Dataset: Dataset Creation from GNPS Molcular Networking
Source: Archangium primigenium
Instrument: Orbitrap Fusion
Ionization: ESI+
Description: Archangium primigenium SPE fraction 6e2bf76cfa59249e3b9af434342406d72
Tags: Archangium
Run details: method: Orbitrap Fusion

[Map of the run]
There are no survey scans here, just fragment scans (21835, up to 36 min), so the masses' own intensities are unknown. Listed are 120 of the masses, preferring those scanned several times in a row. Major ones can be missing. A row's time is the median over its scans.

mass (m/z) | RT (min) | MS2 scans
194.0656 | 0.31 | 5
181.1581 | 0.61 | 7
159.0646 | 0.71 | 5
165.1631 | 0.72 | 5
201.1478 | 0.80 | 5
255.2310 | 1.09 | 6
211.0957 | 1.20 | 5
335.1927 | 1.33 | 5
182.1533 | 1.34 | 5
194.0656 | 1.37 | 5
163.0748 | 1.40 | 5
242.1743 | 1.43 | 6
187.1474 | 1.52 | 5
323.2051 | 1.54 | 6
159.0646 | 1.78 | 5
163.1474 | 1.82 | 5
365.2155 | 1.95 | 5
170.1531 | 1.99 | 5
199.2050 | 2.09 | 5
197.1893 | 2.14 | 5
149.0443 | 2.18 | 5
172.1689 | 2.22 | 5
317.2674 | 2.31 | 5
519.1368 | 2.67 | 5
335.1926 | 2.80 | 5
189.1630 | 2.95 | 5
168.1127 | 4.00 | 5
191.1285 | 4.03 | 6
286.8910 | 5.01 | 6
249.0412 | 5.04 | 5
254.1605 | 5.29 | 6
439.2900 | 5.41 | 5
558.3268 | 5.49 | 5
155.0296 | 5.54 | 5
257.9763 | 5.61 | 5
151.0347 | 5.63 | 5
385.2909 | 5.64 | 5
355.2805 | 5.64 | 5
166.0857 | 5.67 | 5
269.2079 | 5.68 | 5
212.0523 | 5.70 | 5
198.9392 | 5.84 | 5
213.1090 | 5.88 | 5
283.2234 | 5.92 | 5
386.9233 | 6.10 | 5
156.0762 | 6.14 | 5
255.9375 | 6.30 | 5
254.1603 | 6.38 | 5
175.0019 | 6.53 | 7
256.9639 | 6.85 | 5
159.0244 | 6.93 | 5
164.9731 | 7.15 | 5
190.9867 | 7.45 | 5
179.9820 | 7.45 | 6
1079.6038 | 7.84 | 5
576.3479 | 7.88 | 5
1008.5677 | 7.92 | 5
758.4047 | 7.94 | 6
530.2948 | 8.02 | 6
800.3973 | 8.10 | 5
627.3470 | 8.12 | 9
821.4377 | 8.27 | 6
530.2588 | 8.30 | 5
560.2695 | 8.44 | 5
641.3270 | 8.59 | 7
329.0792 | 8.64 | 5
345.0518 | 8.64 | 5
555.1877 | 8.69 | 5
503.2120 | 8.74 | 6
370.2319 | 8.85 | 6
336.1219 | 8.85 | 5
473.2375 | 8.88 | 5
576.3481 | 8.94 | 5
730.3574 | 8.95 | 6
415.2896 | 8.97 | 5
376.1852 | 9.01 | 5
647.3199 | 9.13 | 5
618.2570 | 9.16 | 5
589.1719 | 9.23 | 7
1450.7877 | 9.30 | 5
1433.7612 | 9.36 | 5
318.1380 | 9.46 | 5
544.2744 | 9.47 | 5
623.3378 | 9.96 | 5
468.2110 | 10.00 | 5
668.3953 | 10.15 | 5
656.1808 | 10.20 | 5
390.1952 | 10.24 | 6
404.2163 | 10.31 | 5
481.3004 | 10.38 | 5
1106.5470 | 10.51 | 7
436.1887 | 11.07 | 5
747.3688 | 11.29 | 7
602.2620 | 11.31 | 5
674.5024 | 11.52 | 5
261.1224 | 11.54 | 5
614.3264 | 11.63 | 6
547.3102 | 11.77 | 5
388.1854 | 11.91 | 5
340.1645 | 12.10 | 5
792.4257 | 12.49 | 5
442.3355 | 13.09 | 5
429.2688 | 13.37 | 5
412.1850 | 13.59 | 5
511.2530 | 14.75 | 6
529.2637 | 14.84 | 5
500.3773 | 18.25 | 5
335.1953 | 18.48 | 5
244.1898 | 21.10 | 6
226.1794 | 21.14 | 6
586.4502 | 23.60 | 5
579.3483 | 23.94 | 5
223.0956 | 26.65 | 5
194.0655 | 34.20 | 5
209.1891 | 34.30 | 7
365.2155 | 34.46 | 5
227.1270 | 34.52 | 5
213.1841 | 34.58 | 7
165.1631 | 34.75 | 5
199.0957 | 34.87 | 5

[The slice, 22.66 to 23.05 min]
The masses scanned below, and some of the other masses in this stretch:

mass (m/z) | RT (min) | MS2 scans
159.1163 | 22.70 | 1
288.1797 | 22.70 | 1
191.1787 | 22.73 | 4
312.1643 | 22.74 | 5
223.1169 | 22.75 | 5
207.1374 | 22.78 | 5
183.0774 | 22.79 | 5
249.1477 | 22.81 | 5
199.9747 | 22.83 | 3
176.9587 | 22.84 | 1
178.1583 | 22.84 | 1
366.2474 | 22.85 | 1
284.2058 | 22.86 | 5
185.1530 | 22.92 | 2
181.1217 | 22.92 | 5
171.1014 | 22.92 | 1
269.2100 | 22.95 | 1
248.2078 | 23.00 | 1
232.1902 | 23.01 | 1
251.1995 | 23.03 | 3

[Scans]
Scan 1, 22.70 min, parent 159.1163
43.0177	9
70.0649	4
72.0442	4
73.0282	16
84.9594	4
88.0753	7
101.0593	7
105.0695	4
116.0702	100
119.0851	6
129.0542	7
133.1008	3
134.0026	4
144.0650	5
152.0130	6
Composition C12H15+; not identified further. This ion alone may not settle the call. Some main peaks are unassigned, so the spectrum may be mixed.

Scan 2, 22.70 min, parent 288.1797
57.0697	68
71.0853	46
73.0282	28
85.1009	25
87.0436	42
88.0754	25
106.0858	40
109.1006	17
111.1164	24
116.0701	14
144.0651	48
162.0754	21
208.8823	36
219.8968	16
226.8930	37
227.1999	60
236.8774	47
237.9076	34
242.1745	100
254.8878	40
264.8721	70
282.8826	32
Likely formula C14H25NO5 ([M+H]+, ion C14H26NO5+).
Peak assignments:
242.1745 C13H24NO3+ (CH2O2 lost)
162.0754 C6H12NO4+
144.0651 C6H10NO3+
116.0701 C5H10NO2+
111.1164 C8H15+
109.1006 C8H13+
106.0858 C4H12NO2+
88.0754 C4H10NO+
87.0436 C4H7O2+
85.1009 C6H13+
73.0282 C3H5O2+
71.0853 C5H11+
57.0697 C4H9+

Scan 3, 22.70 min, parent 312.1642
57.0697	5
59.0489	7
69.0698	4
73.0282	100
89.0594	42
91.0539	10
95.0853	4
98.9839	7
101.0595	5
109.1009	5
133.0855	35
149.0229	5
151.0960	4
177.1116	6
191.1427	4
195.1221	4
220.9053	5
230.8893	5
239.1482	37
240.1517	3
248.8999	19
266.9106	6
Likely formula C12H22O8 ([M+NH4]+, ion C12H26NO8+).
Chance of each structure for C12H22O8 [M+NH4]+:
O=COCCOCCOCCOCCOCCOC=O (in silico): 0.14
O=C(O)CCOCCOCCOCCOCCC(=O)O: 0.07
something else: 0.79
Peak assignments:
239.1482 C10H23O6+ (C2H3NO2 lost)
177.1116 C8H17O4+
151.0960 C6H15O4+
149.0229 C8H5O3+
133.0855 C6H13O3+
109.1009 C8H13+
101.0595 C5H9O2+
91.0539 C7H7+
89.0594 C4H9O2+
73.0282 C3H5O2+
69.0698 C5H9+
59.0489 C3H7O+
57.0697 C4H9+

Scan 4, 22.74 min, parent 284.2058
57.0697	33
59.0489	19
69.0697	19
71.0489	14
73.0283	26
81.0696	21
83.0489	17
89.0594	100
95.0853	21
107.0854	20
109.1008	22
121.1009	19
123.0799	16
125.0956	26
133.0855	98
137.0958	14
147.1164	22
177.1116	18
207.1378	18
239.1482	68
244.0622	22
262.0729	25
Tentative composition C12H30NO6+. This spectrum alone may not be enough to confirm it.
Chance of each structure for C12H26O6 [M+NH4]+:
3,6,9,12,15-Pentaoxaheptadecan-1-ol, CCOCCOCCOCCOCCOCCO: 0.34
something else: 0.66
Peak assignments:
239.1482 C10H23O6+ (C2H7N lost)
147.1164 C11H15+
137.0958 C9H13O+
133.0855 C6H13O3+
125.0956 C8H13O+
123.0799 C8H11O+
121.1009 C9H13+
109.1008 C8H13+
107.0854 C8H11+
95.0853 C7H11+
89.0594 C4H9O2+
83.0489 C5H7O+
81.0696 C6H9+
73.0283 C3H5O2+
71.0489 C4H7O+
69.0697 C5H9+
59.0489 C3H7O+
57.0697 C4H9+

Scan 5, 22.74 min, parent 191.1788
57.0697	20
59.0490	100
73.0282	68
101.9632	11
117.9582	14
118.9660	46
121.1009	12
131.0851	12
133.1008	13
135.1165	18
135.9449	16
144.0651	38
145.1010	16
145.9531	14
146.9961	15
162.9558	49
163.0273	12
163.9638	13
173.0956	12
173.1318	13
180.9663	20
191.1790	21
Tentative composition C14H23+. This spectrum alone may not be enough to confirm it. Some main peaks are unassigned, so the spectrum may be mixed.

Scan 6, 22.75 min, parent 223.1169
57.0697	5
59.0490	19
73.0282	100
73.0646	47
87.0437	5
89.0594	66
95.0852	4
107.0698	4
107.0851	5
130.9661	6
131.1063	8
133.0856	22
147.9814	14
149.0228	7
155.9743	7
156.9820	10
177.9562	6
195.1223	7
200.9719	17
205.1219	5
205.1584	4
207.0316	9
[M+H]+ of C9H18O6; best candidate, uncertain: 2-[2-[2-(2-hydroxyethoxy)ethoxy]ethoxy]ethyl formate, O=COCCOCCOCCOCCO.
Chance of each structure for C9H18O6 [M+H]+:
2-[2-[2-(2-hydroxyethoxy)ethoxy]ethoxy]ethyl formate, O=COCCOCCOCCOCCO: 0.50
something else: 0.50
Peak assignments:
195.1223 C8H19O5+ (CO lost)
133.0856 C6H13O3+ (C3H6O3 lost)
131.1063 C7H15O2+ (C2H4O4 lost)
107.0851 C8H11+
107.0698 C4H11O3+
95.0852 C7H11+
89.0594 C4H9O2+
87.0437 C4H7O2+
73.0646 C4H9O+
73.0282 C3H5O2+
59.0490 C3H7O+
57.0697 C4H9+

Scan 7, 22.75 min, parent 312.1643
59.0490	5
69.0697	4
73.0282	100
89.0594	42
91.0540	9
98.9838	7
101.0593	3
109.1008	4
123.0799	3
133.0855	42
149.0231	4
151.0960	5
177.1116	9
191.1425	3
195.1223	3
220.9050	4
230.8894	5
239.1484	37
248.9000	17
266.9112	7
Likely formula C12H22O8 ([M+NH4]+, ion C12H26NO8+).
Chance of each structure for C12H22O8 [M+NH4]+:
O=COCCOCCOCCOCCOCCOC=O (in silico): 0.14
O=C(O)CCOCCOCCOCCOCCC(=O)O: 0.07
something else: 0.79
Peak assignments:
239.1484 C10H23O6+ (C2H3NO2 lost)
177.1116 C8H17O4+
151.0960 C6H15O4+
149.0231 C8H5O3+
133.0855 C6H13O3+
91.0540 C7H7+
89.0594 C4H9O2+
73.0282 C3H5O2+
59.0490 C3H7O+

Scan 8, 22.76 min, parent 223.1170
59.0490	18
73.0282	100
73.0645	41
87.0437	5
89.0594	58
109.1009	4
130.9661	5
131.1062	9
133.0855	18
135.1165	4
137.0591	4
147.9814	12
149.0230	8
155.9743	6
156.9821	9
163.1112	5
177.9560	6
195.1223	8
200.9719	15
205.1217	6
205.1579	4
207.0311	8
[M+H]+ of C9H18O6; best candidate, uncertain: 2-[2-[2-(2-hydroxyethoxy)ethoxy]ethoxy]ethyl formate, O=COCCOCCOCCOCCO.
Chance of each structure for C9H18O6 [M+H]+:
2-[2-[2-(2-hydroxyethoxy)ethoxy]ethoxy]ethyl formate, O=COCCOCCOCCOCCO: 0.50
something else: 0.50
Peak assignments:
195.1223 C8H19O5+ (CO lost)
137.0591 C8H9O2+
133.0855 C6H13O3+ (C3H6O3 lost)
131.1062 C7H15O2+ (C2H4O4 lost)
109.1009 C8H13+
89.0594 C4H9O2+
87.0437 C4H7O2+
73.0645 C4H9O+
73.0282 C3H5O2+
59.0490 C3H7O+

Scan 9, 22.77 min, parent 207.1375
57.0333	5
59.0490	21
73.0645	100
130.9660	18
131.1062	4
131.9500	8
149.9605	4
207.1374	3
Tentative composition C13H19O2+.
Peak assignments:
207.1374 C13H19O2+ (precursor)
73.0645 C4H9O+
59.0490 C3H7O+
57.0333 C3H5O+

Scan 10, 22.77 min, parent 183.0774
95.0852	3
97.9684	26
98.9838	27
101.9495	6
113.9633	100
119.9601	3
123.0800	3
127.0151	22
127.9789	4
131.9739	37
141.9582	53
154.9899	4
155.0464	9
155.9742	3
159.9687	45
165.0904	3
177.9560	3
Tentative composition C6H16O4P+. Some main peaks are unassigned, so the spectrum may be mixed.

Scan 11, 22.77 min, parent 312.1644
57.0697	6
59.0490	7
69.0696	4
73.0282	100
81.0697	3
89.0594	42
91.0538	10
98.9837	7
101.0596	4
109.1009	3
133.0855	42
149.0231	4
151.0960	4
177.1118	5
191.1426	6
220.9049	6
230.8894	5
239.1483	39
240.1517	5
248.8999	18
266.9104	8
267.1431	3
Likely formula C12H22O8 ([M+NH4]+, ion C12H26NO8+).
Chance of each structure for C12H22O8 [M+NH4]+:
O=COCCOCCOCCOCCOCCOC=O (in silico): 0.14
O=C(O)CCOCCOCCOCCOCCC(=O)O: 0.07
something else: 0.79
Peak assignments:
239.1483 C10H23O6+ (C2H3NO2 lost)
177.1118 C8H17O4+
151.0960 C6H15O4+
149.0231 C8H5O3+
133.0855 C6H13O3+
91.0538 C7H7+
89.0594 C4H9O2+
73.0282 C3H5O2+
69.0696 C5H9+
59.0490 C3H7O+
57.0697 C4H9+

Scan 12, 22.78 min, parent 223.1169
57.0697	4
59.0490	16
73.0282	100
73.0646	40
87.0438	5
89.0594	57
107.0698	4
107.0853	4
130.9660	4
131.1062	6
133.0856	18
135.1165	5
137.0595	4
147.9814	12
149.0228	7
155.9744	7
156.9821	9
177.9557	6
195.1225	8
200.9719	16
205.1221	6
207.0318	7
[M+H]+ of C9H18O6; best candidate, uncertain: 2-[2-[2-(2-hydroxyethoxy)ethoxy]ethoxy]ethyl formate, O=COCCOCCOCCOCCO.
Chance of each structure for C9H18O6 [M+H]+:
2-[2-[2-(2-hydroxyethoxy)ethoxy]ethoxy]ethyl formate, O=COCCOCCOCCOCCO: 0.50
something else: 0.50
Peak assignments:
195.1225 C8H19O5+ (CO lost)
133.0856 C6H13O3+ (C3H6O3 lost)
131.1062 C7H15O2+ (C2H4O4 lost)
89.0594 C4H9O2+
87.0438 C4H7O2+
73.0646 C4H9O+
73.0282 C3H5O2+
59.0490 C3H7O+

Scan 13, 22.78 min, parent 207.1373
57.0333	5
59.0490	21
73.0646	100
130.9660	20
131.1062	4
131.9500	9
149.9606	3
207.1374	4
Tentative composition C13H19O2+.
Peak assignments:
207.1374 C13H19O2+ (precursor)
73.0646 C4H9O+
59.0490 C3H7O+
57.0333 C3H5O+

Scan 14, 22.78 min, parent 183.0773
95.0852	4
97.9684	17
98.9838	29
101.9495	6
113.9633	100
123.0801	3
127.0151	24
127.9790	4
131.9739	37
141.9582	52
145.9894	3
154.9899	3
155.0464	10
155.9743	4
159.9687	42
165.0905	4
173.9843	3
Tentative composition C6H16O4P+. Some main peaks are unassigned, so the spectrum may be mixed.

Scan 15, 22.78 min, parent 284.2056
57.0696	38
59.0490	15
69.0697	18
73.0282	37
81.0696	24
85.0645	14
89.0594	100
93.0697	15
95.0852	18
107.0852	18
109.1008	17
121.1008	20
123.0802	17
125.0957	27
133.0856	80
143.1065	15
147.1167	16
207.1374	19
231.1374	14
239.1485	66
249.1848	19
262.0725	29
Tentative composition C12H30NO6+.
Peak assignments:
239.1485 C10H23O6+ (C2H7N lost)
147.1167 C11H15+
143.1065 C8H15O2+
133.0856 C6H13O3+
125.0957 C8H13O+
123.0802 C8H11O+
121.1008 C9H13+
109.1008 C8H13+
107.0852 C8H11+
95.0852 C7H11+
93.0697 C7H9+
89.0594 C4H9O2+
85.0645 C5H9O+
81.0696 C6H9+
73.0282 C3H5O2+
69.0697 C5H9+
59.0490 C3H7O+
57.0696 C4H9+

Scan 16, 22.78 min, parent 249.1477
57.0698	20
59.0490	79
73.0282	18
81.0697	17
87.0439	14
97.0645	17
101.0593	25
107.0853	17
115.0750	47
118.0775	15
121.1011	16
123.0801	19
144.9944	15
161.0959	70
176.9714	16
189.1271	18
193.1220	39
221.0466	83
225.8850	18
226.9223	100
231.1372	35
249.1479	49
Likely formula C15H20O3 ([M+H]+, ion C15H21O3+).
Peak assignments:
249.1479 C15H21O3+ (precursor)
231.1372 C15H19O2+ (H2O lost)
193.1220 C12H17O2+ (C3H4O lost)
189.1271 C13H17O+ (C2H4O2 lost)
161.0959 C11H13O+ (C4H8O2 lost)
123.0801 C8H11O+
121.1011 C9H13+
118.0775 C9H10+•
115.0750 C6H11O2+
107.0853 C8H11+
101.0593 C5H9O2+
97.0645 C6H9O+
87.0439 C4H7O2+
81.0697 C6H9+
73.0282 C3H5O2+
59.0490 C3H7O+
57.0698 C4H9+

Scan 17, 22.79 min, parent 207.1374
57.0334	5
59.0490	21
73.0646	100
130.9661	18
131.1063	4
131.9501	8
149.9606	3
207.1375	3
Tentative composition C13H19O2+.
Peak assignments:
207.1375 C13H19O2+ (precursor)
73.0646 C4H9O+
59.0490 C3H7O+
57.0334 C3H5O+

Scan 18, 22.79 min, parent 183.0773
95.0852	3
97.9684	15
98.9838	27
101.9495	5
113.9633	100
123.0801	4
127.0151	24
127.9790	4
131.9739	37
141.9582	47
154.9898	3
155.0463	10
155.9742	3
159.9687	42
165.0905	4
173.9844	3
Tentative composition C6H16O4P+. Some main peaks are unassigned, so the spectrum may be mixed.

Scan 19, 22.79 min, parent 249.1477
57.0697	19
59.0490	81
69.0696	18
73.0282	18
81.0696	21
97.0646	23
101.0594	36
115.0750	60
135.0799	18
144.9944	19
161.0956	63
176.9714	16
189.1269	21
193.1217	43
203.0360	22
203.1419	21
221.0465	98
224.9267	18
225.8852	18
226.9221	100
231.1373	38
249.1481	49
Likely formula C15H20O3 ([M+H]+, ion C15H21O3+).
Peak assignments:
249.1481 C15H21O3+ (precursor)
231.1373 C15H19O2+ (H2O lost)
203.1419 C14H19O+ (CH2O2 lost)
193.1217 C12H17O2+ (C3H4O lost)
189.1269 C13H17O+ (C2H4O2 lost)
161.0956 C11H13O+ (C4H8O2 lost)
135.0799 C9H11O+
115.0750 C6H11O2+
101.0594 C5H9O2+
97.0646 C6H9O+
81.0696 C6H9+
73.0282 C3H5O2+
69.0696 C5H9+
59.0490 C3H7O+
57.0697 C4H9+

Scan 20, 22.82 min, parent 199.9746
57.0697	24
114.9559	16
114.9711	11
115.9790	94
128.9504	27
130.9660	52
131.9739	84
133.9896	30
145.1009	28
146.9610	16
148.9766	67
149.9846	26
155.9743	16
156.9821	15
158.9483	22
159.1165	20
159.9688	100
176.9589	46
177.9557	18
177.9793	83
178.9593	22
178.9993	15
Likely inorganic or metal-containing ion.

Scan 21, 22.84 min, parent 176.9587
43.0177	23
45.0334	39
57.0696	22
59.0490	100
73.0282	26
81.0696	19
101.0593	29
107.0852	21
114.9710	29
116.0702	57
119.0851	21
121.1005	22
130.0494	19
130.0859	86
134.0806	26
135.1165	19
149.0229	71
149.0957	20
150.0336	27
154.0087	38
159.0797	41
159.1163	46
No formula scored well. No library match.

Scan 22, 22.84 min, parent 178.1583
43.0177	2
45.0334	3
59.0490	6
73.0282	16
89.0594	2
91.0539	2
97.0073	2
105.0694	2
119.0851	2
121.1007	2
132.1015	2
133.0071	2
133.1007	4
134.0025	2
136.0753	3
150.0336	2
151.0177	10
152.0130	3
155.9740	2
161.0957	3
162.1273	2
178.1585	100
Likely formula C12H19N ([M+H]+, ion C12H20N+).

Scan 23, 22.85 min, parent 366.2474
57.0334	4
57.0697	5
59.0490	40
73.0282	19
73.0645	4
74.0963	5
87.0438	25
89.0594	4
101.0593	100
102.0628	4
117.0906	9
Likely formula C17H32O7 ([M+NH4]+, ion C17H36NO7+).
Peak assignments:
117.0906 C6H13O2+
101.0593 C5H9O2+
87.0438 C4H7O2+
73.0282 C3H5O2+
59.0490 C3H7O+
57.0697 C4H9+

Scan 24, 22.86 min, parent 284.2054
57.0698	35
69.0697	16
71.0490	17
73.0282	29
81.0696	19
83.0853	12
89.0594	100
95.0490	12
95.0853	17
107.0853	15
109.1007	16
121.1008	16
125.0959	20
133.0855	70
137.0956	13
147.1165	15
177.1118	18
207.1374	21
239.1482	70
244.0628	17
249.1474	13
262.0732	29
Losses from the precursor: C2H7N to 239.1482. Fragments with one fitting formula: 137.0956 C9H13O+, 125.0959 C8H13O+, 121.1008 C9H13+, 109.1007 C8H13+, 107.0853 C8H11+, 95.0853 C7H11+, 95.0490 C6H7O+, 83.0853 C6H11+, 81.0696 C6H9+, 73.0282 C3H5O2+, 71.0490 C4H7O+, 69.0697 C5H9+, 57.0698 C4H9+. No formula scored well. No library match.

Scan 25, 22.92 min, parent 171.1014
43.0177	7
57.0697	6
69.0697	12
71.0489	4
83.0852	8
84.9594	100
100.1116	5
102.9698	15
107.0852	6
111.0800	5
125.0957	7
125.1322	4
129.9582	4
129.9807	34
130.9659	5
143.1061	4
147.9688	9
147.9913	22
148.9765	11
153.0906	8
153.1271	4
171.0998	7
Tentative composition C9H15O3+. This ion alone may not settle the call. Some main peaks are unassigned, so the spectrum may be mixed.

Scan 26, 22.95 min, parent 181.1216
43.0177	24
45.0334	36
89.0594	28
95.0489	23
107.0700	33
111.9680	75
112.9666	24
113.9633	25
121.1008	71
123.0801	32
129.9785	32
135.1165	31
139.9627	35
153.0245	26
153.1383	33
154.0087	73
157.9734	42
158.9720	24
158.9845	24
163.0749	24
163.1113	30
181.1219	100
Likely formula C11H16O2 ([M+H]+, ion C11H17O2+).

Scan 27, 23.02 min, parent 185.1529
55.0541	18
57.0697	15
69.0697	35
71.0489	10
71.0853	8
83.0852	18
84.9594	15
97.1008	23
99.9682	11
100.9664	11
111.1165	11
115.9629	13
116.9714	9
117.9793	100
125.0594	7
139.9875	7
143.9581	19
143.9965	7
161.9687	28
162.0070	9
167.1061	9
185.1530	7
Likely formula C11H20O2 ([M+H]+, ion C11H21O2+). Some main peaks are unassigned, so the spectrum may be mixed.

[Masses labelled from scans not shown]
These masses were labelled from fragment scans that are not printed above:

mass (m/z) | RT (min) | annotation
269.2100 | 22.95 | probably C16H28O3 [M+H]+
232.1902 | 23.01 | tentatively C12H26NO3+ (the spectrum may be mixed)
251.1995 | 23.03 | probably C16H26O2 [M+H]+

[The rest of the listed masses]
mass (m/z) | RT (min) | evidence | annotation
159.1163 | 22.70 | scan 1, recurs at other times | probably C12H15+ (the spectrum may be mixed) (perhaps background, or a peak's tail)
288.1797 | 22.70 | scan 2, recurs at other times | probably C14H25NO5 [M+H]+ (perhaps background, or a peak's tail)
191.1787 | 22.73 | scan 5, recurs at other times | tentatively C14H23+ (the spectrum may be mixed) (perhaps background, or a peak's tail)
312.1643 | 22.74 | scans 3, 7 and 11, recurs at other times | probably C12H22O8 [M+NH4]+ (perhaps background, or a peak's tail)
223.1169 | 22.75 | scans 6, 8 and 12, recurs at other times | tentatively 2-[2-[2-(2-hydroxyethoxy)ethoxy]ethoxy]ethyl formate, C9H18O6 [M+H]+, usually a lab contaminant (perhaps background, or a peak's tail)
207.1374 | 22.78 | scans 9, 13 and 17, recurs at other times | tentatively C13H19O2+ (perhaps background, or a peak's tail)
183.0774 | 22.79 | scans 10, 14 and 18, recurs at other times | tentatively C6H16O4P+ (the spectrum may be mixed) (perhaps background, or a peak's tail)
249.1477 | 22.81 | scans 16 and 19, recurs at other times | probably C15H20O3 [M+H]+ (perhaps background, or a peak's tail)
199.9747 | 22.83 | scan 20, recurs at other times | probably an inorganic or metal-containing ion (perhaps background, or a peak's tail)
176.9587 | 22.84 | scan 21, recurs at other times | unknown (perhaps background, or a peak's tail)
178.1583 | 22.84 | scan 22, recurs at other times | probably C12H19N [M+H]+ (perhaps background, or a peak's tail)
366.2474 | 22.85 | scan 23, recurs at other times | probably C17H32O7 [M+NH4]+ (perhaps background, or a peak's tail)
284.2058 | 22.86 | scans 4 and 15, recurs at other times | tentatively C12H30NO6+ (perhaps background, or a peak's tail)
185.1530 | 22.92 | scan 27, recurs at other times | probably C11H20O2 [M+H]+ (the spectrum may be mixed) (perhaps background, or a peak's tail)
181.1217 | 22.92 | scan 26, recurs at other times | probably C11H16O2 [M+H]+ (perhaps background, or a peak's tail)
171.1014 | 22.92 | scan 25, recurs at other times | tentatively C9H15O3+ (the spectrum may be mixed) (perhaps background, or a peak's tail)
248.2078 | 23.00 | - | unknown